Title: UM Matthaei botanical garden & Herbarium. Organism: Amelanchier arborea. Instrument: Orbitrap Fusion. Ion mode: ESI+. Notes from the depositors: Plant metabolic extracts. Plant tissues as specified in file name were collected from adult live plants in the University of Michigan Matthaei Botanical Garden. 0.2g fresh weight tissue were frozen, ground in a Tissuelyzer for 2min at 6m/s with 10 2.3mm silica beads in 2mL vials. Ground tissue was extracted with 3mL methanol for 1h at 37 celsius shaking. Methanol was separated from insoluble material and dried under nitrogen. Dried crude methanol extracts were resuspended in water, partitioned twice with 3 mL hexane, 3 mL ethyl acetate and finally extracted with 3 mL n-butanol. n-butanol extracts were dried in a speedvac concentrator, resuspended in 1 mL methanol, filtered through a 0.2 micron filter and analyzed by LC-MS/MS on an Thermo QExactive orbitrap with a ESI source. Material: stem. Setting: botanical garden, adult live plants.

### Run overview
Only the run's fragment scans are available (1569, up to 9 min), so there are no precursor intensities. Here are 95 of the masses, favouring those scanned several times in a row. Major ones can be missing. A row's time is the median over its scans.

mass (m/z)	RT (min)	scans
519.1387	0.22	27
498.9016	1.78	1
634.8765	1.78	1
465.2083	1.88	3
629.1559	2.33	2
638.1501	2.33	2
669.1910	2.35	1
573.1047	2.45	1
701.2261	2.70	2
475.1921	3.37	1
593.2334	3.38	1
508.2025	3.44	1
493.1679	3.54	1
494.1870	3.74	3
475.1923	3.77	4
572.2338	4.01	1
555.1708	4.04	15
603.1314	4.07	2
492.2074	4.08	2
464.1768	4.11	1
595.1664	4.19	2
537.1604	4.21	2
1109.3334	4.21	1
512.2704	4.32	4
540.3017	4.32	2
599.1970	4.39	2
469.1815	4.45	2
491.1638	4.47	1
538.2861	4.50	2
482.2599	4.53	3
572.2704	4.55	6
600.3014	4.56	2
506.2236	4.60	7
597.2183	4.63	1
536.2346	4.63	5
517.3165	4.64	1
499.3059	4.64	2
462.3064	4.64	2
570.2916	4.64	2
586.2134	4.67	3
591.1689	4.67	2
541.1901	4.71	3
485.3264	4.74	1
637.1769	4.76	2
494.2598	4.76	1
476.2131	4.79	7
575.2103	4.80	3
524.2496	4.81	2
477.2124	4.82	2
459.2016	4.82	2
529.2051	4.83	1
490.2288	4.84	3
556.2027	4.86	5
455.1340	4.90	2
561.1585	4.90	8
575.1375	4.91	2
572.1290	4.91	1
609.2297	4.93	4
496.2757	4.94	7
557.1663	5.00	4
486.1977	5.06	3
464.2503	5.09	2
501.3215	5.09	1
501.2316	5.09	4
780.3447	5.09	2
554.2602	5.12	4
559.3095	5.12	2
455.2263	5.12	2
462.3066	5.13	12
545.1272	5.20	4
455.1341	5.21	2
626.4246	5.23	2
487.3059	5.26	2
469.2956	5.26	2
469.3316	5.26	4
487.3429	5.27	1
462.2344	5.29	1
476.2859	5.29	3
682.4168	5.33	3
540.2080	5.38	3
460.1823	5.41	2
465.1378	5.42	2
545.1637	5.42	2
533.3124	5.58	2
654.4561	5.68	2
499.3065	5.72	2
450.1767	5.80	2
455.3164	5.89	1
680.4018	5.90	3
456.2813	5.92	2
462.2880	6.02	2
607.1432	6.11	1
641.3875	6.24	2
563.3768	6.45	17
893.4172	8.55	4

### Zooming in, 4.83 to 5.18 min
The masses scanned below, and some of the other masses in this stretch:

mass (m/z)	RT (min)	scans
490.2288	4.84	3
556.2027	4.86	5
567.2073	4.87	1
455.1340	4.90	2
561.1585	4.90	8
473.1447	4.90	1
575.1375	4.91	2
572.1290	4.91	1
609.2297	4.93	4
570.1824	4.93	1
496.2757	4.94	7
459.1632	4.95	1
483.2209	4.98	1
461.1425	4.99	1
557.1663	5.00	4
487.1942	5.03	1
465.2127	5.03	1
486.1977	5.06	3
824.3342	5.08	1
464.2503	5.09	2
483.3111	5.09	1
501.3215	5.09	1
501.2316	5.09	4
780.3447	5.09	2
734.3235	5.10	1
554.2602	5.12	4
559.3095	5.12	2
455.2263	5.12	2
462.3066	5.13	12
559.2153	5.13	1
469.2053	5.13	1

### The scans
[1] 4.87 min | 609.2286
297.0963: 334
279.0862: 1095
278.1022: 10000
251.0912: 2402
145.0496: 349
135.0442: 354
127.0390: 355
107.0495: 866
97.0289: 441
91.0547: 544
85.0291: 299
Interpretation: The ion is C31H38NaO11+. This scan alone may not settle the call.

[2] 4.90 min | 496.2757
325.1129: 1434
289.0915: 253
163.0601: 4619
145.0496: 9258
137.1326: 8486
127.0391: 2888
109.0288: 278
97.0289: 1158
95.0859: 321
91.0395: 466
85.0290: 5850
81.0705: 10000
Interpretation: [M+NH4]+ of C22H38O11; a weak lead is Jasminoside N, CC(C)=CCCC(C)=CCOC1OC(COC2OC(CO)C(O)C(O)C2O)C(O)C(O)C1O or something close to it. (p = 0.51). Class: Prenol lipids.
Peaks:
  81.0705 C6H9+
  85.0290 C4H5O2+
  91.0395 C3H7O3+
  97.0289 C5H5O2+
  127.0391 C6H7O3+
  137.1326 C10H17+
  145.0496 C6H9O4+
  163.0601 C6H11O5+
  325.1129 C12H21O10+
Structure candidates for C22H38O11 [M+NH4]+, most likely first:
  Jasminoside N, CC(C)=CCCC(C)=CCOC1OC(COC2OC(CO)C(O)C(O)C2O)C(O)C(O)C1O 12%
  C=CC(C)(CCC=C(C)C)OC1OC(CO)C(OC2OC(CO)C(O)C(O)C2O)C(O)C1O 9%
  CC(C)=CCCC(C)=CCOC1OC(CO)C(OC2OC(CO)C(O)C(O)C2O)C(O)C1O 6%
  C=CC(C)(CCC=C(C)C)OC1OC(COC2OC(CO)C(O)C(O)C2O)C(O)C(O)C1O (in silico) 3%
  none of these 70%

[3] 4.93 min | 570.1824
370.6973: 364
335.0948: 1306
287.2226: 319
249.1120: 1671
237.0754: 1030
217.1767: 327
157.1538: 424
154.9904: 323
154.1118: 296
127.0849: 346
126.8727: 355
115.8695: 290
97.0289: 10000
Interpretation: Ion formula probably C25H32NO14+. (p = 0.76).
Peaks:
  97.0289 C5H5O2+
  237.0754 C12H13O5+
  249.1120 C14H17O4+

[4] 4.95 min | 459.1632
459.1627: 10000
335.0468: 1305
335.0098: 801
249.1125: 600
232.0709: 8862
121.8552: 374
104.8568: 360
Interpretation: Ion formula probably C22H28NaO9+. (p = 0.52).
Peaks:
  232.0709 C11H13NaO4+•
  249.1125 C14H17O4+
  459.1627 C22H28NaO9+ precursor
Structure candidates for C22H28O9 [M+Na]+, most likely first:
  COc1cc(CC2CO2)cc(OC)c1OC(C)C(O)c1cc(OC)c(OC)c(O)c1O (in silico) 9%
  COc1cc(C(O)C(CO)Oc2c(OC)cc(C=CCO)cc2OC)cc(OC)c1O 6%
  none of these 85%

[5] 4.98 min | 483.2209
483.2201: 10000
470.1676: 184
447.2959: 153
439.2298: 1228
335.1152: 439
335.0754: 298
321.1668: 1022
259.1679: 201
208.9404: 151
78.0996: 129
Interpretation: Ion formula probably C24H35O10+. This scan alone may not settle the call.

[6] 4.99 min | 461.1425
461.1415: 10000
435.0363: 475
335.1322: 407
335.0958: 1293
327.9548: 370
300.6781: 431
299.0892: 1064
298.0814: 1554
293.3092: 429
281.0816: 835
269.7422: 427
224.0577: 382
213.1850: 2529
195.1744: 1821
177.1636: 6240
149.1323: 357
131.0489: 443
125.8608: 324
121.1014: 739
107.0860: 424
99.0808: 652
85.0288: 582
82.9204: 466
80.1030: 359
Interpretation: Ion formula probably C21H26NaO10+. (p = 0.73).
Peaks:
  85.0288 C4H5O2+
  99.0808 C6H11O+
  107.0860 C8H11+
  121.1014 C9H13+
  131.0489 C9H7O+
  149.1323 C11H17+
  177.1636 C13H21+
  195.1744 C13H23O+
  298.0814 C15H15NaO5+•
  299.0892 C15H16NaO5+
  335.0958 C11H20NaO10+
  461.1415 C21H26NaO10+ precursor

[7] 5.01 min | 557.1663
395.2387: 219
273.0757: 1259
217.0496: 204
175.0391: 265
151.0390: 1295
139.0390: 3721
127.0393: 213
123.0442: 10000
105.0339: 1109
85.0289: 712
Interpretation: The ion is C28H29O12+. (p = 1.00). Class: Flavonoids.
Peaks:
  85.0289 C4H5O2+
  105.0339 C7H5O+
  123.0442 C7H7O2+
  139.0390 C7H7O3+
  151.0390 C8H7O3+
  273.0757 C15H13O5+

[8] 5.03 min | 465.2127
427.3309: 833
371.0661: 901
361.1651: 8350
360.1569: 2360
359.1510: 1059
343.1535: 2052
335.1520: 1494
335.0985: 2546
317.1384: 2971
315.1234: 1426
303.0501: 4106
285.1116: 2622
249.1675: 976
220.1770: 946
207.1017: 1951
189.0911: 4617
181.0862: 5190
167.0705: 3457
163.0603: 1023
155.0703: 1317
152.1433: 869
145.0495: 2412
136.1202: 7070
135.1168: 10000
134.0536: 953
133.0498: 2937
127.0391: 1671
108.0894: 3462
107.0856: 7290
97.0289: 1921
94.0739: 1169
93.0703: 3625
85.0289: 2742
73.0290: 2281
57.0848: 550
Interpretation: Ion formula probably C24H33O9+. This ion alone may not settle the call. (p = 0.50).
Peaks:
  73.0290 C3H5O2+
  85.0289 C4H5O2+
  93.0703 C7H9+
  97.0289 C5H5O2+
  107.0856 C8H11+
  127.0391 C6H7O3+
  133.0498 C5H9O4+
  135.1168 C10H15+
  145.0495 C6H9O4+
  155.0703 C8H11O3+
  163.0603 C6H11O5+
  167.0705 C9H11O3+
  181.0862 C10H13O3+
  189.0911 C12H13O2+
  207.1017 C12H15O3+
  285.1116 C17H17O4+
  315.1234 C18H19O5+
  317.1384 C18H21O5+
  343.1535 C20H23O5+
  359.1510 C20H23O6+
  360.1569 C20H24O6+•
  361.1651 C20H25O6+

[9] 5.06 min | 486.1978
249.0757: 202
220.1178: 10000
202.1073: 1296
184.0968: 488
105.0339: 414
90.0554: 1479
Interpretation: The ion is C22H32NO11+. (p = 0.97). Class: Fatty Acyls.
Peaks:
  90.0554 C3H8NO2+
  105.0339 C7H5O+
  184.0968 C9H14NO3+
  202.1073 C9H16NO4+
  220.1178 C9H18NO5+

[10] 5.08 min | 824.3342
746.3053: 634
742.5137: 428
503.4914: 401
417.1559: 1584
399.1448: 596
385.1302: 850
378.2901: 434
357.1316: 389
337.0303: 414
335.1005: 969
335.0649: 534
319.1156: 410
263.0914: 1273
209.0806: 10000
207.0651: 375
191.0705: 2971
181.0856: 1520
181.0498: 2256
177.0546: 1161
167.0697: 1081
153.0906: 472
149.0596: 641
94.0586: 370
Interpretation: C39H54NO18+; most likely C39H50O18 as [M+NH4]+. No structure assigned. (p = 0.96). Class: Lignan glycosides.
Peaks:
  149.0596 C9H9O2+
  153.0906 C9H13O2+
  167.0697 C9H11O3+
  177.0546 C10H9O3+
  181.0498 C9H9O4+
  181.0856 C10H13O3+
  191.0705 C11H11O3+
  209.0806 C11H13O4+
  263.0914 C14H15O5+
  385.1302 C21H21O7+
  399.1448 C22H23O7+
  417.1559 C22H25O8+
  746.3053 C37H48NO15+ (loss of C2H6O3)
Structure candidates for C39H50O18 [M+NH4]+, most likely first:
  COc1cc(C2OCC3C(c4cc(OC)c(OC(CO)C(O)c5cc(OC)c(OC6OC(CO)C(O)C(O)C6O)c(OC)c5)c(OC)c4)OCC23)cc(OC)c1O 9%
  COc1cc(C(O)C(CO)Oc2c(OC)cc(C3OCC4C(c5cc(OC)c(OC6OC(CO)C(O)C(O)C6O)c(OC)c5)OCC34)cc2OC)cc(OC)c1O 7%
  none of these 84%

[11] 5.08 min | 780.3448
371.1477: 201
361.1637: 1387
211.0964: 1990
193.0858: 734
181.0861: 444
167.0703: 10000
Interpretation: C38H54NO16+; most likely C38H50O16 as [M+NH4]+. No structure assigned. (p = 0.83).
Peaks:
  167.0703 C9H11O3+
  181.0861 C10H13O3+
  193.0858 C11H13O3+
  211.0964 C11H15O4+
  361.1637 C20H25O6+

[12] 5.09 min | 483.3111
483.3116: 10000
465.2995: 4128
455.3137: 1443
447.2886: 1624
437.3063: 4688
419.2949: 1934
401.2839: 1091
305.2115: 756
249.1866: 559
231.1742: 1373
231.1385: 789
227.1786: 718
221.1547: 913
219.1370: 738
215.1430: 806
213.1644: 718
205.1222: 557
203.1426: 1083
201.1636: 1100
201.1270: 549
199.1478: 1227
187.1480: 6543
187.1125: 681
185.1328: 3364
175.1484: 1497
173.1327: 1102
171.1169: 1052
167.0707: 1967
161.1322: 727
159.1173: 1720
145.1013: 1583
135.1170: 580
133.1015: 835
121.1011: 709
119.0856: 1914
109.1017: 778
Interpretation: The ion is C30H43O5+. (p = 1.00).
Peaks:
  109.1017 C8H13+
  119.0856 C9H11+
  121.1011 C9H13+
  133.1015 C10H13+
  135.1170 C10H15+
  145.1013 C11H13+
  159.1173 C12H15+
  161.1322 C12H17+
  167.0707 C9H11O3+
  171.1169 C13H15+
  173.1327 C13H17+
  175.1484 C13H19+
  185.1328 C14H17+
  187.1125 C13H15O+
  187.1480 C14H19+
  199.1478 C15H19+
  201.1270 C14H17O+
  201.1636 C15H21+
  203.1426 C14H19O+
  205.1222 C13H17O2+
  213.1644 C16H21+
  215.1430 C15H19O+
  221.1547 C14H21O2+
  227.1786 C17H23+
  231.1385 C15H19O2+
  231.1742 C16H23O+
  305.2115 C19H29O3+
  401.2839 C29H37O+
  419.2949 C29H39O2+ (loss of CH2O2 + H2O)
  437.3063 C29H41O3+ (loss of CH2O2)
  447.2886 C30H39O3+ (loss of 2 H2O)
  455.3137 C29H43O4+ (loss of CO)
  465.2995 C30H41O4+ (loss of H2O)
  483.3116 C30H43O5+ precursor

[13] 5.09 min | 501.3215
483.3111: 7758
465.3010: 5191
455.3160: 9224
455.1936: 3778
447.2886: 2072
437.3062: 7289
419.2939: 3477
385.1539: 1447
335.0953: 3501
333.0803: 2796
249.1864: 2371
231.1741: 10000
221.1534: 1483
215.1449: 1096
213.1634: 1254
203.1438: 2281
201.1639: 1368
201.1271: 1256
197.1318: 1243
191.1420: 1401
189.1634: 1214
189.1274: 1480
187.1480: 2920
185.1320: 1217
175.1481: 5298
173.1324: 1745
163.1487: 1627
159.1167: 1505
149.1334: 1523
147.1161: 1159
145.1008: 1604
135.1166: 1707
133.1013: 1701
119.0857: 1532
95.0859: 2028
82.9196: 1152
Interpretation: The ion is C30H45O6+. (p = 1.00).
Peaks:
  95.0859 C7H11+
  119.0857 C9H11+
  133.1013 C10H13+
  135.1166 C10H15+
  145.1008 C11H13+
  147.1161 C11H15+
  149.1334 C11H17+
  159.1167 C12H15+
  163.1487 C12H19+
  173.1324 C13H17+
  175.1481 C13H19+
  185.1320 C14H17+
  187.1480 C14H19+
  189.1274 C13H17O+
  189.1634 C14H21+
  197.1318 C15H17+
  201.1271 C14H17O+
  201.1639 C15H21+
  203.1438 C14H19O+
  213.1634 C16H21+
  221.1534 C14H21O2+
  231.1741 C16H23O+
  249.1864 C16H25O2+
  419.2939 C29H39O2+
  437.3062 C29H41O3+ (loss of CH2O2 + H2O)
  447.2886 C30H39O3+ (loss of 3 H2O)
  455.3160 C29H43O4+ (loss of CH2O2)
  465.3010 C30H41O4+ (loss of 2 H2O)
  483.3111 C30H43O5+ (loss of H2O)

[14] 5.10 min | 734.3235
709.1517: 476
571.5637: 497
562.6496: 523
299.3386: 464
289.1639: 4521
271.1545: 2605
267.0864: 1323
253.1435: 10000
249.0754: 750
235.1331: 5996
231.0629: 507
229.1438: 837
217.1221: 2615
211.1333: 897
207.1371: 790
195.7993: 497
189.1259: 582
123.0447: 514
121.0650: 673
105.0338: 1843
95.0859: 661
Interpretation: Fragments with one fitting formula: 123.0447 C7H7O2+, 121.0650 C8H9O+, 95.0859 C7H11+.

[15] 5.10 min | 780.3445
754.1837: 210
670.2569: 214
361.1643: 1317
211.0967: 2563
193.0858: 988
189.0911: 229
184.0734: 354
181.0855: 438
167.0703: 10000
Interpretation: C38H54NO16+; most likely C38H50O16 as [M+NH4]+. No structure assigned. (p = 0.83).
Peaks:
  167.0703 C9H11O3+
  181.0855 C10H13O3+
  193.0858 C11H13O3+
  211.0967 C11H15O4+
  361.1643 C20H25O6+

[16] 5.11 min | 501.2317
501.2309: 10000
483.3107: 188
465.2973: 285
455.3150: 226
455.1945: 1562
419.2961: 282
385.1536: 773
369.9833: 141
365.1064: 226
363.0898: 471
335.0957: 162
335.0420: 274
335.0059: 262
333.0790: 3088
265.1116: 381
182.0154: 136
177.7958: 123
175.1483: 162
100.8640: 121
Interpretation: Ion formula probably C22H38NaO11+. This scan alone may not settle the call. (p = 0.78).
Peaks:
  175.1483 C13H19+
  333.0790 C11H18NaO10+
  335.0957 C11H20NaO10+
  363.0898 C12H20NaO11+
  501.2309 C22H38NaO11+ precursor

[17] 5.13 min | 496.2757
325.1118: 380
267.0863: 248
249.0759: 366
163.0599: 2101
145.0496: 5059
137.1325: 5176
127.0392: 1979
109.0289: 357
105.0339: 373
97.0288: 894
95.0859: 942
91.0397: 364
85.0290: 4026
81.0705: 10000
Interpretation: [M+NH4]+ of C22H38O11; a weak lead is Jasminoside N, CC(C)=CCCC(C)=CCOC1OC(COC2OC(CO)C(O)C(O)C2O)C(O)C(O)C1O or something close to it. (p = 0.51). Class: Prenol lipids.
Peaks:
  81.0705 C6H9+
  85.0290 C4H5O2+
  95.0859 C7H11+
  97.0288 C5H5O2+
  127.0392 C6H7O3+
  137.1325 C10H17+
  145.0496 C6H9O4+
  163.0599 C6H11O5+
Structure candidates for C22H38O11 [M+NH4]+, most likely first:
  Jasminoside N, CC(C)=CCCC(C)=CCOC1OC(COC2OC(CO)C(O)C(O)C2O)C(O)C(O)C1O 12%
  C=CC(C)(CCC=C(C)C)OC1OC(CO)C(OC2OC(CO)C(O)C(O)C2O)C(O)C1O 9%
  CC(C)=CCCC(C)=CCOC1OC(CO)C(OC2OC(CO)C(O)C(O)C2O)C(O)C1O 6%
  C=CC(C)(CCC=C(C)C)OC1OC(COC2OC(CO)C(O)C(O)C2O)C(O)C(O)C1O (in silico) 3%
  none of these 70%

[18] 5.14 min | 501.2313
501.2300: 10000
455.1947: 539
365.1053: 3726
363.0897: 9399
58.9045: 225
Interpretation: Ion formula probably C22H38NaO11+. This scan alone may not settle the call. (p = 0.78).
Peaks:
  363.0897 C12H20NaO11+
  365.1053 C12H22NaO11+
  501.2300 C22H38NaO11+ precursor

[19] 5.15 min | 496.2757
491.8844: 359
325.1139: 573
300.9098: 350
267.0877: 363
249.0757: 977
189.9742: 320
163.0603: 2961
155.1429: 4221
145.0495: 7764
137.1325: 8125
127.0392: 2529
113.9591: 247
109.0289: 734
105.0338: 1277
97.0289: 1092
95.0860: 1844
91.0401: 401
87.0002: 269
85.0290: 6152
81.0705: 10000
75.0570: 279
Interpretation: [M+NH4]+ of C22H38O11; a weak lead is Jasminoside N, CC(C)=CCCC(C)=CCOC1OC(COC2OC(CO)C(O)C(O)C2O)C(O)C(O)C1O or something close to it. (p = 0.51). Class: Prenol lipids.
Peaks:
  81.0705 C6H9+
  85.0290 C4H5O2+
  95.0860 C7H11+
  97.0289 C5H5O2+
  105.0338 C7H5O+
  109.0289 C6H5O2+
  127.0392 C6H7O3+
  137.1325 C10H17+
  145.0495 C6H9O4+
  155.1429 C10H19O+
  163.0603 C6H11O5+
  249.0757 C13H13O5+
  325.1139 C12H21O10+
Structure candidates for C22H38O11 [M+NH4]+, most likely first:
  Jasminoside N, CC(C)=CCCC(C)=CCOC1OC(COC2OC(CO)C(O)C(O)C2O)C(O)C(O)C1O 12%
  C=CC(C)(CCC=C(C)C)OC1OC(CO)C(OC2OC(CO)C(O)C(O)C2O)C(O)C1O 9%
  CC(C)=CCCC(C)=CCOC1OC(CO)C(OC2OC(CO)C(O)C(O)C2O)C(O)C1O 6%
  C=CC(C)(CCC=C(C)C)OC1OC(COC2OC(CO)C(O)C(O)C2O)C(O)C(O)C1O (in silico) 3%
  none of these 70%

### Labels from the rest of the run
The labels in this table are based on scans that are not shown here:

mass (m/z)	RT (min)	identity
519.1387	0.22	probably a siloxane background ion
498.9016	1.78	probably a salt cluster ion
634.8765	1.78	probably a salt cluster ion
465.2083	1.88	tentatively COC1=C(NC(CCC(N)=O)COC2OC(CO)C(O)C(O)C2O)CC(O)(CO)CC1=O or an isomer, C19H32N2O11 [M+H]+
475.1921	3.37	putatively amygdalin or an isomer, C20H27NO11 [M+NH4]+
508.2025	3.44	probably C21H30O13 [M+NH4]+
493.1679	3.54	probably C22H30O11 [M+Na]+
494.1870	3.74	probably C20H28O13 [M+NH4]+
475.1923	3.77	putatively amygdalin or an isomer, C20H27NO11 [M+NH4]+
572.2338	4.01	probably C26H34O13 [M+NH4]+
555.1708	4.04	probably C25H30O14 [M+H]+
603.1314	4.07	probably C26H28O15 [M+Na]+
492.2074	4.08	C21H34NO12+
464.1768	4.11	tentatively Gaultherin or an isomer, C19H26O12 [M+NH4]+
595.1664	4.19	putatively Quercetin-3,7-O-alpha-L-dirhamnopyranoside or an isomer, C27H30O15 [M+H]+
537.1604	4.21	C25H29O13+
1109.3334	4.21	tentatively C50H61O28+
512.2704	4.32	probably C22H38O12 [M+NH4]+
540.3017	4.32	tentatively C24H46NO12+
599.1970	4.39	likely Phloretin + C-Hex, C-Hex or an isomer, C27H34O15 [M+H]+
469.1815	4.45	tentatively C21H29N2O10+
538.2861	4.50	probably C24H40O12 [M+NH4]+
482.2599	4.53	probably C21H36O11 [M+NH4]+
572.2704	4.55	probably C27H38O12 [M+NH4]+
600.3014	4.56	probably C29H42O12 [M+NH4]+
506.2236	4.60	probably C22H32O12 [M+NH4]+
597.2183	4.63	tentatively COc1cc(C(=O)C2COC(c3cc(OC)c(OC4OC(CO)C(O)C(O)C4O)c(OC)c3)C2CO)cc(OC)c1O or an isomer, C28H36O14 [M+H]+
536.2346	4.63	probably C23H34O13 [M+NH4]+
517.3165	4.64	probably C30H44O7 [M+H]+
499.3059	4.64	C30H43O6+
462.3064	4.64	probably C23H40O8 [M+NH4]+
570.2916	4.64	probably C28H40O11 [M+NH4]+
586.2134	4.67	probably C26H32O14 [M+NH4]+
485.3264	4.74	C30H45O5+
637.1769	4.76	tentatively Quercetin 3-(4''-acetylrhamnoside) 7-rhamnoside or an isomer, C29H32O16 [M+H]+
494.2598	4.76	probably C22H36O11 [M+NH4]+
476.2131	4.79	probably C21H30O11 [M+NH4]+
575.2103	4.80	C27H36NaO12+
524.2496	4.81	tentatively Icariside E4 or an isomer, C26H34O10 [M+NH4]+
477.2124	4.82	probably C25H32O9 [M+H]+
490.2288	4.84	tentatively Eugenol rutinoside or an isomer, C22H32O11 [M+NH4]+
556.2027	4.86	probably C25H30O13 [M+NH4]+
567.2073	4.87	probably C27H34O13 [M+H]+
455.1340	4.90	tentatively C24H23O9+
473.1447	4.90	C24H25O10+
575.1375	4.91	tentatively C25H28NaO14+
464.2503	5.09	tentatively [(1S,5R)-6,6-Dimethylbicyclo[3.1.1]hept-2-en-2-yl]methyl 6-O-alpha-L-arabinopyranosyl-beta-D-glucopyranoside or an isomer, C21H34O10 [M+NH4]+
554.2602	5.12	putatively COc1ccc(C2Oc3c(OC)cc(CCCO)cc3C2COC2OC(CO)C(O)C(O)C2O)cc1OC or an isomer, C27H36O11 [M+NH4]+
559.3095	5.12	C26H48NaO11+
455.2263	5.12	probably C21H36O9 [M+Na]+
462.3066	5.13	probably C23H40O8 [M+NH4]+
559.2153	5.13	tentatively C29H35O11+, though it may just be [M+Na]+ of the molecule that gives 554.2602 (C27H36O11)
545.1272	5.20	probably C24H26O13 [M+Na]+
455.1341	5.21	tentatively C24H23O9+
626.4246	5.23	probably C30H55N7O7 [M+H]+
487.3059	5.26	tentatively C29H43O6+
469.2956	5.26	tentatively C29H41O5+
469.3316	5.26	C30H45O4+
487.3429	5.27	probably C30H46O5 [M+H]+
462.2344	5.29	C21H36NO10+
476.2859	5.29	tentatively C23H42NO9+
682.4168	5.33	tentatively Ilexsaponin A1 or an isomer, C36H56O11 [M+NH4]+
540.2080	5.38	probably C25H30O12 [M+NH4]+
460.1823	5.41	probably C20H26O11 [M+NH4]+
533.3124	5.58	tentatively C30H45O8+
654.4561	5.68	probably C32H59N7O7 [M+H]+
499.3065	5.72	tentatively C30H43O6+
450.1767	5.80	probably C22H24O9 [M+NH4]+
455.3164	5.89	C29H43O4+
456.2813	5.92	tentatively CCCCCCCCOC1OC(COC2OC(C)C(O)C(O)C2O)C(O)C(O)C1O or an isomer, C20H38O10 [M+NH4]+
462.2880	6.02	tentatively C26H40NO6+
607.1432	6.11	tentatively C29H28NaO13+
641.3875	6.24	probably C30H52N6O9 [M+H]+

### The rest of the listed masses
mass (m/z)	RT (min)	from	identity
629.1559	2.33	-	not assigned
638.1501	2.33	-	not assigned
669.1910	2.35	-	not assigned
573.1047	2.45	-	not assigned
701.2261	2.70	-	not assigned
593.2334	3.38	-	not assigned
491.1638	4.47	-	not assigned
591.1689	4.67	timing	probably [M+Na]+ of the molecule that gives 586.2134 (C26H32O14)
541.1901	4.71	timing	probably [M+Na]+ of the molecule that gives 536.2346 (C23H34O13)
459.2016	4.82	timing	probably [M+H-H2O]+ of the molecule that gives 477.2124 (C25H32O9)
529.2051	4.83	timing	probably [M+Na]+ of the molecule that gives 524.2496 (tentatively Icariside E4 or an isomer)
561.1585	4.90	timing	probably [M+Na]+ of the molecule that gives 556.2027 (C25H30O13)
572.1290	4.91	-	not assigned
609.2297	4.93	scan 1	probably C31H38NaO11+
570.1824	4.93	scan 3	tentatively C25H32NO14+
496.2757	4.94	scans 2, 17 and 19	tentatively Jasminoside N or an isomer, C22H38O11 [M+NH4]+
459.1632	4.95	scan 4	tentatively C22H28NaO9+
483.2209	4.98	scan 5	tentatively C24H35O10+
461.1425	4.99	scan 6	tentatively C21H26NaO10+
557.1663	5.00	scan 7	C28H29O12+
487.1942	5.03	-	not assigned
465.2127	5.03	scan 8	tentatively C24H33O9+
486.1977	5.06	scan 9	C22H32NO11+
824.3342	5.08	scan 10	probably C39H50O18 [M+NH4]+
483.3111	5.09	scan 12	C30H43O5+
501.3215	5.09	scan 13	C30H45O6+
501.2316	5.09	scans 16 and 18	tentatively C22H38NaO11+
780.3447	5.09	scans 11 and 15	probably C38H50O16 [M+NH4]+
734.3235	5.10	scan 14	not assigned
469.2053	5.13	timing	probably [M+Na]+ of the molecule that gives 464.2503 (C21H34O10)
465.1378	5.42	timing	probably [M+Na]+ of the molecule that gives 460.1823 (C20H26O11)
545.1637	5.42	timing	probably [M+Na]+ of the molecule that gives 540.2080 (C25H30O12)
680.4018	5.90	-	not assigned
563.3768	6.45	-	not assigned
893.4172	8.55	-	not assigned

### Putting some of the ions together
- At 4.63 min, 2 masses probably come from one molecule, C23H34O13: 536.2346 [M+NH4]+ and 541.1901 [M+Na]+.
- At 4.67 min, 2 masses probably come from one molecule, C26H32O14: 586.2134 [M+NH4]+ and 591.1689 [M+Na]+.
- At 4.81 min, 2 masses probably come from one molecule, tentatively Icariside E4 or an isomer (C26H34O10): 524.2496 [M+NH4]+ and 529.2051 [M+Na]+.
- At 4.82 min, 2 masses probably come from one molecule, C25H32O9: 477.2124 [M+H]+ and 459.2016 [M+H-H2O]+.
- At 4.86 min, 2 masses probably come from one molecule, C25H30O13: 556.2027 [M+NH4]+ and 561.1585 [M+Na]+.
- At 5.09 min, 2 masses probably come from one molecule, tentatively [(1S,5R)-6,6-Dimethylbicyclo[3.1.1]hept-2-en-2-yl]methyl 6-O-alpha-L-arabinopyranosyl-beta-D-glucopyranoside or an isomer (C21H34O10): 464.2503 [M+NH4]+ and 469.2053 [M+Na]+.
- At 5.38 min, 2 masses probably come from one molecule, C25H30O12: 540.2080 [M+NH4]+ and 545.1637 [M+Na]+.
- At 5.41 min, 2 masses probably come from one molecule, C20H26O11: 460.1823 [M+NH4]+ and 465.1378 [M+Na]+.